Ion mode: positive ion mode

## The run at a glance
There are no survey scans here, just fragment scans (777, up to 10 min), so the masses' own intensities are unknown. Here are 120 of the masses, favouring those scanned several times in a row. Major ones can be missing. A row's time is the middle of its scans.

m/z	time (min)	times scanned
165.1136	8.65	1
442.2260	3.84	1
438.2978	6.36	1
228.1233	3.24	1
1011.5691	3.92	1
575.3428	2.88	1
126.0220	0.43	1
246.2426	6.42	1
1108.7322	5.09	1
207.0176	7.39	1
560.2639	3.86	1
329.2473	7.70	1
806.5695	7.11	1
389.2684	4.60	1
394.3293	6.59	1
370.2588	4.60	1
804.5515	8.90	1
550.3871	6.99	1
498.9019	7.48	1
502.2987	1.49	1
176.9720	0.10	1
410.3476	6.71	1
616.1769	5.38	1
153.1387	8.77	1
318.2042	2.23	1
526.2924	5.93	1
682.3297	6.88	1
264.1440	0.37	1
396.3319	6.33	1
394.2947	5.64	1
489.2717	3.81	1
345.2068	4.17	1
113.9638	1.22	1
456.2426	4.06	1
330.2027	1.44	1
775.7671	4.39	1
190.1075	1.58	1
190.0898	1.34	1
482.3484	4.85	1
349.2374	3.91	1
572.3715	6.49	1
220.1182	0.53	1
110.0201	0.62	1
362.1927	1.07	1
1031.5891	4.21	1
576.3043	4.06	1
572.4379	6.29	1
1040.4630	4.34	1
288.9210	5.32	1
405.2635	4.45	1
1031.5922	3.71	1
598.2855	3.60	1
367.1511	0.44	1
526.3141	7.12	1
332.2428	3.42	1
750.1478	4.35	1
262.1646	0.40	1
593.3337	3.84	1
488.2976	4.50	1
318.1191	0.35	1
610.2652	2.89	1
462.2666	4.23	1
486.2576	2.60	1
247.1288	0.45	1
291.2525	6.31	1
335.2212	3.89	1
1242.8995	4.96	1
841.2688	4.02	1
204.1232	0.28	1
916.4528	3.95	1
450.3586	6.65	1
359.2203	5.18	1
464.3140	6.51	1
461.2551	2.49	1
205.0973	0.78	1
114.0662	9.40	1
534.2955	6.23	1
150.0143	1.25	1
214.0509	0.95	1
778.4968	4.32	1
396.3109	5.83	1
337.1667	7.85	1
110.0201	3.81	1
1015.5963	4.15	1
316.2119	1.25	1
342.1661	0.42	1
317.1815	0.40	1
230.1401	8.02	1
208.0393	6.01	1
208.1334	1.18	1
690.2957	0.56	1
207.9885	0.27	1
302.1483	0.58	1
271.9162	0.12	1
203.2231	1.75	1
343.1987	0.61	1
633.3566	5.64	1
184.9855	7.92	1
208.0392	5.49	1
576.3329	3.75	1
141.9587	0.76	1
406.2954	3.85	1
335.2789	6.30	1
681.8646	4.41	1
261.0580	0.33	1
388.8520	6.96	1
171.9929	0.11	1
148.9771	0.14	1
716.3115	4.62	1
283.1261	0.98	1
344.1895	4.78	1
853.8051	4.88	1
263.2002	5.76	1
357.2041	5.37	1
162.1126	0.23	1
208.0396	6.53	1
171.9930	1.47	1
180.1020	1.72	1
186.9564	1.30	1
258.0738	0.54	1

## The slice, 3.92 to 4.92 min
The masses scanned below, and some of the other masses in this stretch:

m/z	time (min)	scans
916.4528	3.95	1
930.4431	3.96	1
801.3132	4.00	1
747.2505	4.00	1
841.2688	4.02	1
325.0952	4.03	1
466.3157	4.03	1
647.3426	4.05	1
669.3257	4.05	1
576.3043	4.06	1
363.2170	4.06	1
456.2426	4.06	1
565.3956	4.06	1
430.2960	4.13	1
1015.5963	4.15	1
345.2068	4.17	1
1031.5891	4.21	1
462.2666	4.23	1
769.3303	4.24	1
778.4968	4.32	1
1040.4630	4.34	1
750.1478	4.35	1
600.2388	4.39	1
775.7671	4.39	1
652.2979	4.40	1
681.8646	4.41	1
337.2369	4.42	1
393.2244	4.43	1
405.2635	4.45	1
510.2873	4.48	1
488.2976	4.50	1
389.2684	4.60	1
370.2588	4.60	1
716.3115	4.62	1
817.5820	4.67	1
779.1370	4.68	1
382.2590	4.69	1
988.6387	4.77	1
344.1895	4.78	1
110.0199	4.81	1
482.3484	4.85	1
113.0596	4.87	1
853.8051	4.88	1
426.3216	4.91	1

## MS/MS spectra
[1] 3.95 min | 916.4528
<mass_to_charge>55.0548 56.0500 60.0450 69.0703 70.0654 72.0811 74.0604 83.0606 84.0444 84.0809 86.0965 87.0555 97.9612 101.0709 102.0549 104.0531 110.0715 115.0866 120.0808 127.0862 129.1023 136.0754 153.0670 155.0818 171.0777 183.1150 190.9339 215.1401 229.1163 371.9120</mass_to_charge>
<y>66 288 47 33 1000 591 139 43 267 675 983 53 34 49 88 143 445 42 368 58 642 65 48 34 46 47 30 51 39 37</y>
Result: Small ions: 129.1023 C6H13N2O+, 120.0808 C8H10N+, 110.0715 C5H8N3+, 102.0549 C4H8NO2+, 87.0555 C3H7N2O+, 86.0965 C5H12N+, 84.0809 C5H10N+, 84.0444 C4H6NO+, 74.0604 C3H8NO+, 72.0811 C4H10N+, 70.0654 C4H8N+, 56.0500 C3H6N+, 55.0548 C4H7+. Often a marker: 120.0808 (phenylalanine immonium), 110.0715 (histidine immonium), 86.0965 (leucine or isoleucine immonium); isomers are possible. No confident formula. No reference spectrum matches.

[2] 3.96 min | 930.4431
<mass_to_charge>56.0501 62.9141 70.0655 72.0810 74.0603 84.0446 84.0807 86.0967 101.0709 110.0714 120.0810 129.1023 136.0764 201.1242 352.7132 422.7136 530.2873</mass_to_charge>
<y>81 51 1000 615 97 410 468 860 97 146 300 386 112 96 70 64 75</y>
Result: Small ions: 136.0764 C8H10NO+, 129.1023 C6H13N2O+, 120.0810 C8H10N+, 110.0714 C5H8N3+, 101.0709 C4H9N2O+, 86.0967 C5H12N+, 84.0807 C5H10N+, 84.0446 C4H6NO+, 74.0603 C3H8NO+, 72.0810 C4H10N+, 70.0655 C4H8N+, 56.0501 C3H6N+. Often a marker: 120.0810 (phenylalanine immonium), 86.0967 (leucine or isoleucine immonium), 84.0807 (lysine or pipecolate immonium); isomers are possible. No confident formula. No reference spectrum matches.

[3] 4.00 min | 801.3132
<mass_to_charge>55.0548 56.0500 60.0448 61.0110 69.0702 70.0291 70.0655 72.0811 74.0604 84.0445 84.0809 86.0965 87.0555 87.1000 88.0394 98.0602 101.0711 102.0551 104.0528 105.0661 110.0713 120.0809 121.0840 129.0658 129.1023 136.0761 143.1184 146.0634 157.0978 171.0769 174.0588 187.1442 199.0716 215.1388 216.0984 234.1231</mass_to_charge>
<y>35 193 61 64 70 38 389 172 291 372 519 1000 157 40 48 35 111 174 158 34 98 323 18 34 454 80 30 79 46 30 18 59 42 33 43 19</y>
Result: Small ions: 136.0761 C8H10NO+, 129.1023 C6H13N2O+, 120.0809 C8H10N+, 110.0713 C5H8N3+, 102.0551 C4H8NO2+, 101.0711 C4H9N2O+, 87.0555 C3H7N2O+, 86.0965 C5H12N+, 84.0809 C5H10N+, 84.0445 C4H6NO+, 74.0604 C3H8NO+, 72.0811 C4H10N+, 70.0655 C4H8N+, 69.0702 C5H9+, 60.0448 C2H6NO+, 56.0500 C3H6N+. Often a marker: 120.0809 (phenylalanine immonium), 86.0965 (leucine or isoleucine immonium), 84.0809 (lysine or pipecolate immonium); isomers are possible. No confident formula. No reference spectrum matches.

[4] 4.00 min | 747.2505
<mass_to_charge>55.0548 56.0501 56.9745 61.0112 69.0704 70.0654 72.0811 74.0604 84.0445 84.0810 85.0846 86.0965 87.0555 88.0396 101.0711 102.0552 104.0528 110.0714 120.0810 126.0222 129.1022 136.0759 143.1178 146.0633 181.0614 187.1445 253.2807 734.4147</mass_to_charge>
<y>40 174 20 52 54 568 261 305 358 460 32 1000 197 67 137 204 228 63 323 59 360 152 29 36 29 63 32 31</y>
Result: Small ions: 136.0759 C8H10NO+, 129.1022 C6H13N2O+, 120.0810 C8H10N+, 110.0714 C5H8N3+, 102.0552 C4H8NO2+, 101.0711 C4H9N2O+, 88.0396 C3H6NO2+, 87.0555 C3H7N2O+, 86.0965 C5H12N+, 84.0810 C5H10N+, 84.0445 C4H6NO+, 74.0604 C3H8NO+, 72.0811 C4H10N+, 70.0654 C4H8N+, 69.0704 C5H9+, 56.0501 C3H6N+. Often a marker: 136.0759 (tyrosine immonium), 120.0810 (phenylalanine immonium), 86.0965 (leucine or isoleucine immonium); isomers are possible. No confident formula. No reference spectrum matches.

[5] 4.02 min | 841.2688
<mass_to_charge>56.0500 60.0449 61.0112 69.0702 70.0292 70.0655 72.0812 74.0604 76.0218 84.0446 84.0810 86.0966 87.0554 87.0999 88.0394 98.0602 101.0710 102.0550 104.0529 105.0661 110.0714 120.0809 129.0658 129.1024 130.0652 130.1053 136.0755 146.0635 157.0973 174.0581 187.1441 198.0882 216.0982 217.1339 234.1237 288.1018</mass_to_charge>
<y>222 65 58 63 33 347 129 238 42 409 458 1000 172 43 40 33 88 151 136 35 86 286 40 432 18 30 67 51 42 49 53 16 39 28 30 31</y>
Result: Small ions: 136.0755 C8H10NO+, 129.1024 C6H13N2O+, 120.0809 C8H10N+, 110.0714 C5H8N3+, 102.0550 C4H8NO2+, 101.0710 C4H9N2O+, 87.0554 C3H7N2O+, 86.0966 C5H12N+, 84.0810 C5H10N+, 84.0446 C4H6NO+, 74.0604 C3H8NO+, 72.0812 C4H10N+, 70.0655 C4H8N+, 69.0702 C5H9+, 60.0449 C2H6NO+, 56.0500 C3H6N+. Often a marker: 120.0809 (phenylalanine immonium), 86.0966 (leucine or isoleucine immonium), 84.0810 (lysine or pipecolate immonium); isomers are possible. No confident formula. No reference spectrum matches.

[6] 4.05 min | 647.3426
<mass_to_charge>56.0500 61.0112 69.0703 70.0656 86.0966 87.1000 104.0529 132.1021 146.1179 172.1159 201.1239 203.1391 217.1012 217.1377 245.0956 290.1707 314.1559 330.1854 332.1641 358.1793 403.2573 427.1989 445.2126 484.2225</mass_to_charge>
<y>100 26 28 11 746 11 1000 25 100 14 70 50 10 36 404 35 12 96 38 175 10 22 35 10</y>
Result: Likely formula C28H50N6O9S ([M+H]+, ion C28H51N6O9S+). (p = 0.98).
Peaks:
  56.0500: C3H6N+
  86.0966: C5H12N+
  104.0529: C4H10NS+
  146.1179: C7H16NO2+
  201.1239: C9H17N2O3+
  203.1391: C9H19N2O3+
  358.1793: C16H28N3O4S+

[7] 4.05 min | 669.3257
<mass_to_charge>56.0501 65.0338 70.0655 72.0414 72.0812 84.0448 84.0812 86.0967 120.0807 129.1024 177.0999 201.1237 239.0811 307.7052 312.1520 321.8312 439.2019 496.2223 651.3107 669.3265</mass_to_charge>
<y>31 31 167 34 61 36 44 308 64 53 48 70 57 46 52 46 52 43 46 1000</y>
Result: Comes out with scan 6, and the two masses fit one molecule, C28H50N6O9S, as [M+H]+ there and [M+Na]+ here. So this ion is probably C28H50N6NaO9S+.
Peaks:
  56.0501: C3H6N+
  70.0655: C4H8N+
  72.0812: C4H10N+
  84.0448: C4H6NO+
  84.0812: C5H10N+
  86.0967: C5H12N+
  120.0807: C8H10N+
  129.1024: C6H13N2O+
  177.0999: C8H14N2NaO+
  201.1237: C9H17N2O3+
  439.2019: C20H31N4O5S+
  669.3265: precursor

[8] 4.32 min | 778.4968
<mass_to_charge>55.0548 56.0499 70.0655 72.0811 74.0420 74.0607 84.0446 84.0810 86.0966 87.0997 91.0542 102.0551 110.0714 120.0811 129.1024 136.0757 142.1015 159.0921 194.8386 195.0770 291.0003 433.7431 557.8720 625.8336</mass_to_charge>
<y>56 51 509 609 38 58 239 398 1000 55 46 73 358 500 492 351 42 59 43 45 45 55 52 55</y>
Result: Small ions: 159.0921 C10H11N2+, 136.0757 C8H10NO+, 129.1024 C6H13N2O+, 120.0811 C8H10N+, 110.0714 C5H8N3+, 102.0551 C4H8NO2+, 86.0966 C5H12N+, 84.0810 C5H10N+, 84.0446 C4H6NO+, 74.0607 C3H8NO+, 72.0811 C4H10N+, 70.0655 C4H8N+, 56.0499 C3H6N+, 55.0548 C4H7+. Often a marker: 136.0757 (tyrosine immonium), 120.0811 (phenylalanine immonium), 110.0714 (histidine immonium); isomers are possible. No confident formula. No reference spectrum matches.

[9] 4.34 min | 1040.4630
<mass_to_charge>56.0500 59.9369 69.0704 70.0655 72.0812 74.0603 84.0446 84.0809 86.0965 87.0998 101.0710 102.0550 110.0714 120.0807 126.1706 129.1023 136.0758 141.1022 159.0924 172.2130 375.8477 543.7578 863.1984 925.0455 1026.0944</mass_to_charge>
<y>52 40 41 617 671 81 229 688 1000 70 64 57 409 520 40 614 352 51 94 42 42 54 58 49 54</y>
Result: Small ions: 159.0924 C10H11N2+, 141.1022 C7H13N2O+, 136.0758 C8H10NO+, 129.1023 C6H13N2O+, 120.0807 C8H10N+, 110.0714 C5H8N3+, 102.0550 C4H8NO2+, 101.0710 C4H9N2O+, 86.0965 C5H12N+, 84.0809 C5H10N+, 84.0446 C4H6NO+, 74.0603 C3H8NO+, 72.0812 C4H10N+, 70.0655 C4H8N+, 56.0500 C3H6N+. Often a marker: 136.0758 (tyrosine immonium), 120.0807 (phenylalanine immonium), 110.0714 (histidine immonium); isomers are possible. No confident formula. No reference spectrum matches.

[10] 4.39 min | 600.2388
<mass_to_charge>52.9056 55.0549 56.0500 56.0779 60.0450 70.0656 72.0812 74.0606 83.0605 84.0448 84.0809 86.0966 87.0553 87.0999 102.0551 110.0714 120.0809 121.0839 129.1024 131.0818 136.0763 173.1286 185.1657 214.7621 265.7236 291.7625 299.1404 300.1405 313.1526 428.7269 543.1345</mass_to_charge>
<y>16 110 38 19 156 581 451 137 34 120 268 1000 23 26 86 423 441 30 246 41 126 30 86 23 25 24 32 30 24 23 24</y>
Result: Small ions: 136.0763 C8H10NO+, 129.1024 C6H13N2O+, 120.0809 C8H10N+, 110.0714 C5H8N3+, 102.0551 C4H8NO2+, 86.0966 C5H12N+, 84.0809 C5H10N+, 84.0448 C4H6NO+, 74.0606 C3H8NO+, 72.0812 C4H10N+, 70.0656 C4H8N+, 60.0450 C2H6NO+, 55.0549 C4H7+. Often a marker: 120.0809 (phenylalanine immonium), 110.0714 (histidine immonium), 86.0966 (leucine or isoleucine immonium); isomers are possible. Formula candidates: C26H38N3O13+ 0.10. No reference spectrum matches.

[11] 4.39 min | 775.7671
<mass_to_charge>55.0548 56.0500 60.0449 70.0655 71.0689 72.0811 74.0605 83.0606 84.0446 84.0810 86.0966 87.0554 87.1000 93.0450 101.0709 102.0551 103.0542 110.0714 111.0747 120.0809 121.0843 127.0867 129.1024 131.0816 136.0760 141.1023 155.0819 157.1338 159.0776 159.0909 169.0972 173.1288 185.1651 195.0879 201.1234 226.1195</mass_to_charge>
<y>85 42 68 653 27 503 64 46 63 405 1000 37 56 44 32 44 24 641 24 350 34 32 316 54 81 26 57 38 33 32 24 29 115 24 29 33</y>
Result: Small ions: 155.0819 C7H11N2O2+, 136.0760 C8H10NO+, 131.0816 C5H11N2O2+, 129.1024 C6H13N2O+, 120.0809 C8H10N+, 110.0714 C5H8N3+, 86.0966 C5H12N+, 84.0810 C5H10N+, 84.0446 C4H6NO+, 74.0605 C3H8NO+, 72.0811 C4H10N+, 70.0655 C4H8N+, 60.0449 C2H6NO+, 55.0548 C4H7+. Often a marker: 120.0809 (phenylalanine immonium), 110.0714 (histidine immonium), 86.0966 (leucine or isoleucine immonium); isomers are possible. No confident formula. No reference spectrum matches.

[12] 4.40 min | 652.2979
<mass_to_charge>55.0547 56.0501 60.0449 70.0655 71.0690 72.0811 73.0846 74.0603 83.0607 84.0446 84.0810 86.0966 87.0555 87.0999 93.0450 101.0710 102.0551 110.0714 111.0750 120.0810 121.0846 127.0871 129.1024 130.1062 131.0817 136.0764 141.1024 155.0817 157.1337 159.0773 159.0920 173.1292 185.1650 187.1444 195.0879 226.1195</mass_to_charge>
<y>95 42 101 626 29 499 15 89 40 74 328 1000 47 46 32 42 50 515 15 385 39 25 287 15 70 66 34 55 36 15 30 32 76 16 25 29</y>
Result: Small ions: 155.0817 C7H11N2O2+, 136.0764 C8H10NO+, 131.0817 C5H11N2O2+, 129.1024 C6H13N2O+, 120.0810 C8H10N+, 110.0714 C5H8N3+, 102.0551 C4H8NO2+, 86.0966 C5H12N+, 84.0810 C5H10N+, 84.0446 C4H6NO+, 74.0603 C3H8NO+, 72.0811 C4H10N+, 70.0655 C4H8N+, 60.0449 C2H6NO+, 55.0547 C4H7+. Often a marker: 120.0810 (phenylalanine immonium), 110.0714 (histidine immonium), 86.0966 (leucine or isoleucine immonium); isomers are possible. Formula candidates: C33H42N5O9+ 0.08. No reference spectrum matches.

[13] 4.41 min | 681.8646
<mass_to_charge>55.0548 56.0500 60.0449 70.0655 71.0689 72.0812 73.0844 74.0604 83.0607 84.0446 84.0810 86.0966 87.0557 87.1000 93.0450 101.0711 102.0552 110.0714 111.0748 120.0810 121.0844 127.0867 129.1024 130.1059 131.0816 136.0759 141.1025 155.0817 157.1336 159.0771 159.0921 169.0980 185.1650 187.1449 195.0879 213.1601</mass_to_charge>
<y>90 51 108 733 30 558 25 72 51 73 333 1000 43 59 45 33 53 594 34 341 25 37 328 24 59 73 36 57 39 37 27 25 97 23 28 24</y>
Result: Small ions: 155.0817 C7H11N2O2+, 136.0759 C8H10NO+, 131.0816 C5H11N2O2+, 129.1024 C6H13N2O+, 120.0810 C8H10N+, 110.0714 C5H8N3+, 102.0552 C4H8NO2+, 86.0966 C5H12N+, 84.0810 C5H10N+, 84.0446 C4H6NO+, 83.0607 C4H7N2+, 74.0604 C3H8NO+, 72.0812 C4H10N+, 70.0655 C4H8N+, 60.0449 C2H6NO+, 56.0500 C3H6N+, 55.0548 C4H7+. Often a marker: 120.0810 (phenylalanine immonium), 110.0714 (histidine immonium), 86.0966 (leucine or isoleucine immonium); isomers are possible. No confident formula. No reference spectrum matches.

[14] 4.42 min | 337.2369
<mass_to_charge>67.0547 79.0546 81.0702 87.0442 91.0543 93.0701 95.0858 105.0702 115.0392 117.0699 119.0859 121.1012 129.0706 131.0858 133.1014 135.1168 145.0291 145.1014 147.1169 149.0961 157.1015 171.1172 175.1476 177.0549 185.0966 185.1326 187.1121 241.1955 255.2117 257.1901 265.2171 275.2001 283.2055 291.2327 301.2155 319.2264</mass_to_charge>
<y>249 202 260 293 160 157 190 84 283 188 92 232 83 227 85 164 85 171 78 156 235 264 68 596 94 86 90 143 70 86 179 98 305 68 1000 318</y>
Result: [M+H]+ of C20H32O4. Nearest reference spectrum PGB1, CCCCCC(O)C=CC1=C(CCCCCCC(=O)O)C(=O)CC1; the fit is partial, so an isomer is as likely.
Peaks:
  67.0547: C5H7+
  79.0546: C6H7+
  81.0702: C6H9+
  87.0442: C4H7O2+
  91.0543: C7H7+
  93.0701: C7H9+
  95.0858: C7H11+
  105.0702: C8H9+
  115.0392: C5H7O3+
  117.0699: C9H9+
  119.0859: C9H11+
  121.1012: C9H13+
  129.0706: C10H9+
  131.0858: C10H11+
  133.1014: C10H13+
  145.1014: C11H13+
  147.1169: C11H15+
  157.1015: C12H13+
  171.1172: C13H15+
  185.0966: C13H13O+
  185.1326: C14H17+
  257.1901: C18H25O+
  265.2171: C17H29O2+ (C3H4O2 lost)
  275.2001: C18H27O2+ (C2H6O2 lost)
  283.2055: C20H27O+ (3 H2O lost)
  301.2155: C20H29O2+ (2 H2O lost)
  319.2264: C20H31O3+ (H2O lost)

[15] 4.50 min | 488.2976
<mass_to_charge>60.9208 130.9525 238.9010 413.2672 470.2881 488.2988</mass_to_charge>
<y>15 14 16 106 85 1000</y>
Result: Likely formula C26H43NO6 ([M+Na]+, ion C26H43NNaO6+). (p = 0.86). Likely class: Steroids and steroid derivatives.
Peaks:
  413.2672: C24H38NaO4+ (C2H5NO2 lost)
  470.2881: C26H41NNaO5+ (H2O lost)
  488.2988: precursor
Chance of each structure for C26H43NO6 [M+Na]+:
  CC(CCC(=O)NCC(=O)O)C1CCC2C3(O)CCC4CC(O)CCC4(C)C3CC(O)C12C 0.22
  CC(CCC(=O)NCC(=O)O)C1CCC2C3CC(O)C4CC(O)CCC4(C)C3CC(O)C12C 0.14
  glycocholic acid, CC(CCC(=O)NCC(=O)O)C1CCC2C3C(O)CC4CC(O)CCC4(C)C3CC(O)C12C 0.09
  not listed 0.55

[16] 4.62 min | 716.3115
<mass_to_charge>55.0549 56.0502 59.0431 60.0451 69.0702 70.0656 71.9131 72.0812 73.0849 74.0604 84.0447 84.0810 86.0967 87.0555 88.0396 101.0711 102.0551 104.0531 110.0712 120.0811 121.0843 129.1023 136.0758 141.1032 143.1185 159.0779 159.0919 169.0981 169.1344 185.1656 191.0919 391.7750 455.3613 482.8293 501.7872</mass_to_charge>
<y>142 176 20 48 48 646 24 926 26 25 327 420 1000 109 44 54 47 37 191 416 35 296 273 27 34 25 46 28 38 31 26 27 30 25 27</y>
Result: Small ions: 136.0758 C8H10NO+, 129.1023 C6H13N2O+, 120.0811 C8H10N+, 110.0712 C5H8N3+, 101.0711 C4H9N2O+, 87.0555 C3H7N2O+, 86.0967 C5H12N+, 84.0810 C5H10N+, 84.0447 C4H6NO+, 72.0812 C4H10N+, 70.0656 C4H8N+, 56.0502 C3H6N+, 55.0549 C4H7+. Often a marker: 136.0758 (tyrosine immonium), 120.0811 (phenylalanine immonium), 110.0712 (histidine immonium); isomers are possible. No confident formula. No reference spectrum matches.

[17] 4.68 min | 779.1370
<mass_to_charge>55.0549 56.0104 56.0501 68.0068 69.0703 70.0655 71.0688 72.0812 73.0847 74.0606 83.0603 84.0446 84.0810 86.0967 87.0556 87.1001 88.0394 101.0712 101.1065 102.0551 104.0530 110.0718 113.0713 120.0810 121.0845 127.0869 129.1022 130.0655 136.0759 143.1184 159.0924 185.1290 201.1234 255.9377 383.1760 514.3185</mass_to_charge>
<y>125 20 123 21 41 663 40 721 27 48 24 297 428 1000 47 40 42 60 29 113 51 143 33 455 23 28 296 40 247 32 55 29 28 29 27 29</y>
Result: Small ions: 159.0924 C10H11N2+, 136.0759 C8H10NO+, 129.1022 C6H13N2O+, 120.0810 C8H10N+, 110.0718 C5H8N3+, 102.0551 C4H8NO2+, 101.0712 C4H9N2O+, 86.0967 C5H12N+, 84.0810 C5H10N+, 84.0446 C4H6NO+, 72.0812 C4H10N+, 70.0655 C4H8N+, 56.0501 C3H6N+. Often a marker: 136.0759 (tyrosine immonium), 120.0810 (phenylalanine immonium), 86.0967 (leucine or isoleucine immonium); isomers are possible. No confident formula. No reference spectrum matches.

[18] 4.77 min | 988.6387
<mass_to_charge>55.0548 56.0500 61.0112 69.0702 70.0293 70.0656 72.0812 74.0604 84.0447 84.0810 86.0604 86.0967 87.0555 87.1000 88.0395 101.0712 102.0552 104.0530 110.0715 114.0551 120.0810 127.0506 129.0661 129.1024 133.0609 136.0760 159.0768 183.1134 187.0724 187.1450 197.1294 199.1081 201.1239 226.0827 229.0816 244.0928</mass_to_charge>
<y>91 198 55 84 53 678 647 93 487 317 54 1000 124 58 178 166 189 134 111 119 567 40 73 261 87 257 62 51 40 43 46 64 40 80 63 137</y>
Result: Small ions: 159.0768 C6H11N2O3+, 136.0760 C8H10NO+, 129.1024 C6H13N2O+, 129.0661 C5H9N2O2+, 120.0810 C8H10N+, 114.0551 C5H8NO2+, 110.0715 C5H8N3+, 102.0552 C4H8NO2+, 101.0712 C4H9N2O+, 88.0395 C3H6NO2+, 87.0555 C3H7N2O+, 86.0967 C5H12N+, 86.0604 C4H8NO+, 84.0810 C5H10N+, 84.0447 C4H6NO+, 74.0604 C3H8NO+, 72.0812 C4H10N+, 70.0656 C4H8N+, 70.0293 C3H4NO+, 69.0702 C5H9+, 56.0500 C3H6N+, 55.0548 C4H7+. Often a marker: 136.0760 (tyrosine immonium), 120.0810 (phenylalanine immonium), 86.0967 (leucine or isoleucine immonium); isomers are possible. No confident formula. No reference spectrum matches.

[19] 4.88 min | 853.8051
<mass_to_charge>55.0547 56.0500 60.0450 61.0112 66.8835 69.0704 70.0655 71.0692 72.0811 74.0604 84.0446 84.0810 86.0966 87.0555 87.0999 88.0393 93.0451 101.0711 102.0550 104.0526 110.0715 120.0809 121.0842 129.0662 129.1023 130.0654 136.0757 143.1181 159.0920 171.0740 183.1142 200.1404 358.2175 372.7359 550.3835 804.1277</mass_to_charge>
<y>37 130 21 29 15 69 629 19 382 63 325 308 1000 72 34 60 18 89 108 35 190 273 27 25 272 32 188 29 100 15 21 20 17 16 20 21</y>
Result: Small ions: 159.0920 C10H11N2+, 136.0757 C8H10NO+, 129.1023 C6H13N2O+, 120.0809 C8H10N+, 110.0715 C5H8N3+, 102.0550 C4H8NO2+, 101.0711 C4H9N2O+, 88.0393 C3H6NO2+, 87.0555 C3H7N2O+, 86.0966 C5H12N+, 84.0810 C5H10N+, 84.0446 C4H6NO+, 74.0604 C3H8NO+, 72.0811 C4H10N+, 70.0655 C4H8N+, 69.0704 C5H9+, 56.0500 C3H6N+. Often a marker: 136.0757 (tyrosine immonium), 120.0809 (phenylalanine immonium), 110.0715 (histidine immonium); isomers are possible. No confident formula. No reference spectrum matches.

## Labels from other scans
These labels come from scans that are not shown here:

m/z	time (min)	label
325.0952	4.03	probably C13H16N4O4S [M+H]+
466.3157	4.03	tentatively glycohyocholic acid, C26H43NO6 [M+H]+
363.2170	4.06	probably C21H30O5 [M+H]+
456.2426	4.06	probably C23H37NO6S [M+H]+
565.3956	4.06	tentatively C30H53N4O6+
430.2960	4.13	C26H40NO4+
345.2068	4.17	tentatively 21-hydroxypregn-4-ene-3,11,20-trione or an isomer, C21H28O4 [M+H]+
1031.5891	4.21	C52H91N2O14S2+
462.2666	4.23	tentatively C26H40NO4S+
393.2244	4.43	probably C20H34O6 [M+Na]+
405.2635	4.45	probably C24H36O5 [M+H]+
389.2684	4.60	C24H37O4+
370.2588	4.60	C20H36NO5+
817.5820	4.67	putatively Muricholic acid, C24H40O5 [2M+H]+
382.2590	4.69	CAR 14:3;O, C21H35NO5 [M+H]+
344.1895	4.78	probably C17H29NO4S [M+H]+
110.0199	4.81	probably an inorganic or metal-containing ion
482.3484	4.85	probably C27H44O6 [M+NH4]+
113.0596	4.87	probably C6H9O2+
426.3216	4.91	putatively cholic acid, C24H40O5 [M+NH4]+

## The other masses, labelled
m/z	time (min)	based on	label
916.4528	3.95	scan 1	unlabelled
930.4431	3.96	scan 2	unlabelled
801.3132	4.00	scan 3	unlabelled
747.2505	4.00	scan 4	unlabelled
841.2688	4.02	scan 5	unlabelled
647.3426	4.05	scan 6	probably C28H50N6O9S [M+H]+
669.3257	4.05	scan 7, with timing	probably [M+Na]+ of the molecule that gives 647.3426 (C28H50N6O9S)
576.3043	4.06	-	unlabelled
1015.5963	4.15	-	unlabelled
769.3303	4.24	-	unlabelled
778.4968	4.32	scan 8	unlabelled
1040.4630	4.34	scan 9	unlabelled
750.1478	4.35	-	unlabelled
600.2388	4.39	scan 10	unlabelled
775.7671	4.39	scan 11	unlabelled
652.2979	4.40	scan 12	unlabelled
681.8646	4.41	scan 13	unlabelled
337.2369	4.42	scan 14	tentatively PGB1 or an isomer, C20H32O4 [M+H]+
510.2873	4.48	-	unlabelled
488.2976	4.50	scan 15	probably C26H43NO6 [M+Na]+
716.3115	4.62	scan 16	unlabelled
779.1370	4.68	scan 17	unlabelled
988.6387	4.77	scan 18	unlabelled
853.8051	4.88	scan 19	unlabelled

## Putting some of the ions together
- At 4.05 min, 2 masses probably come from one molecule, C28H50N6O9S: 647.3426 [M+H]+ and 669.3257 [M+Na]+.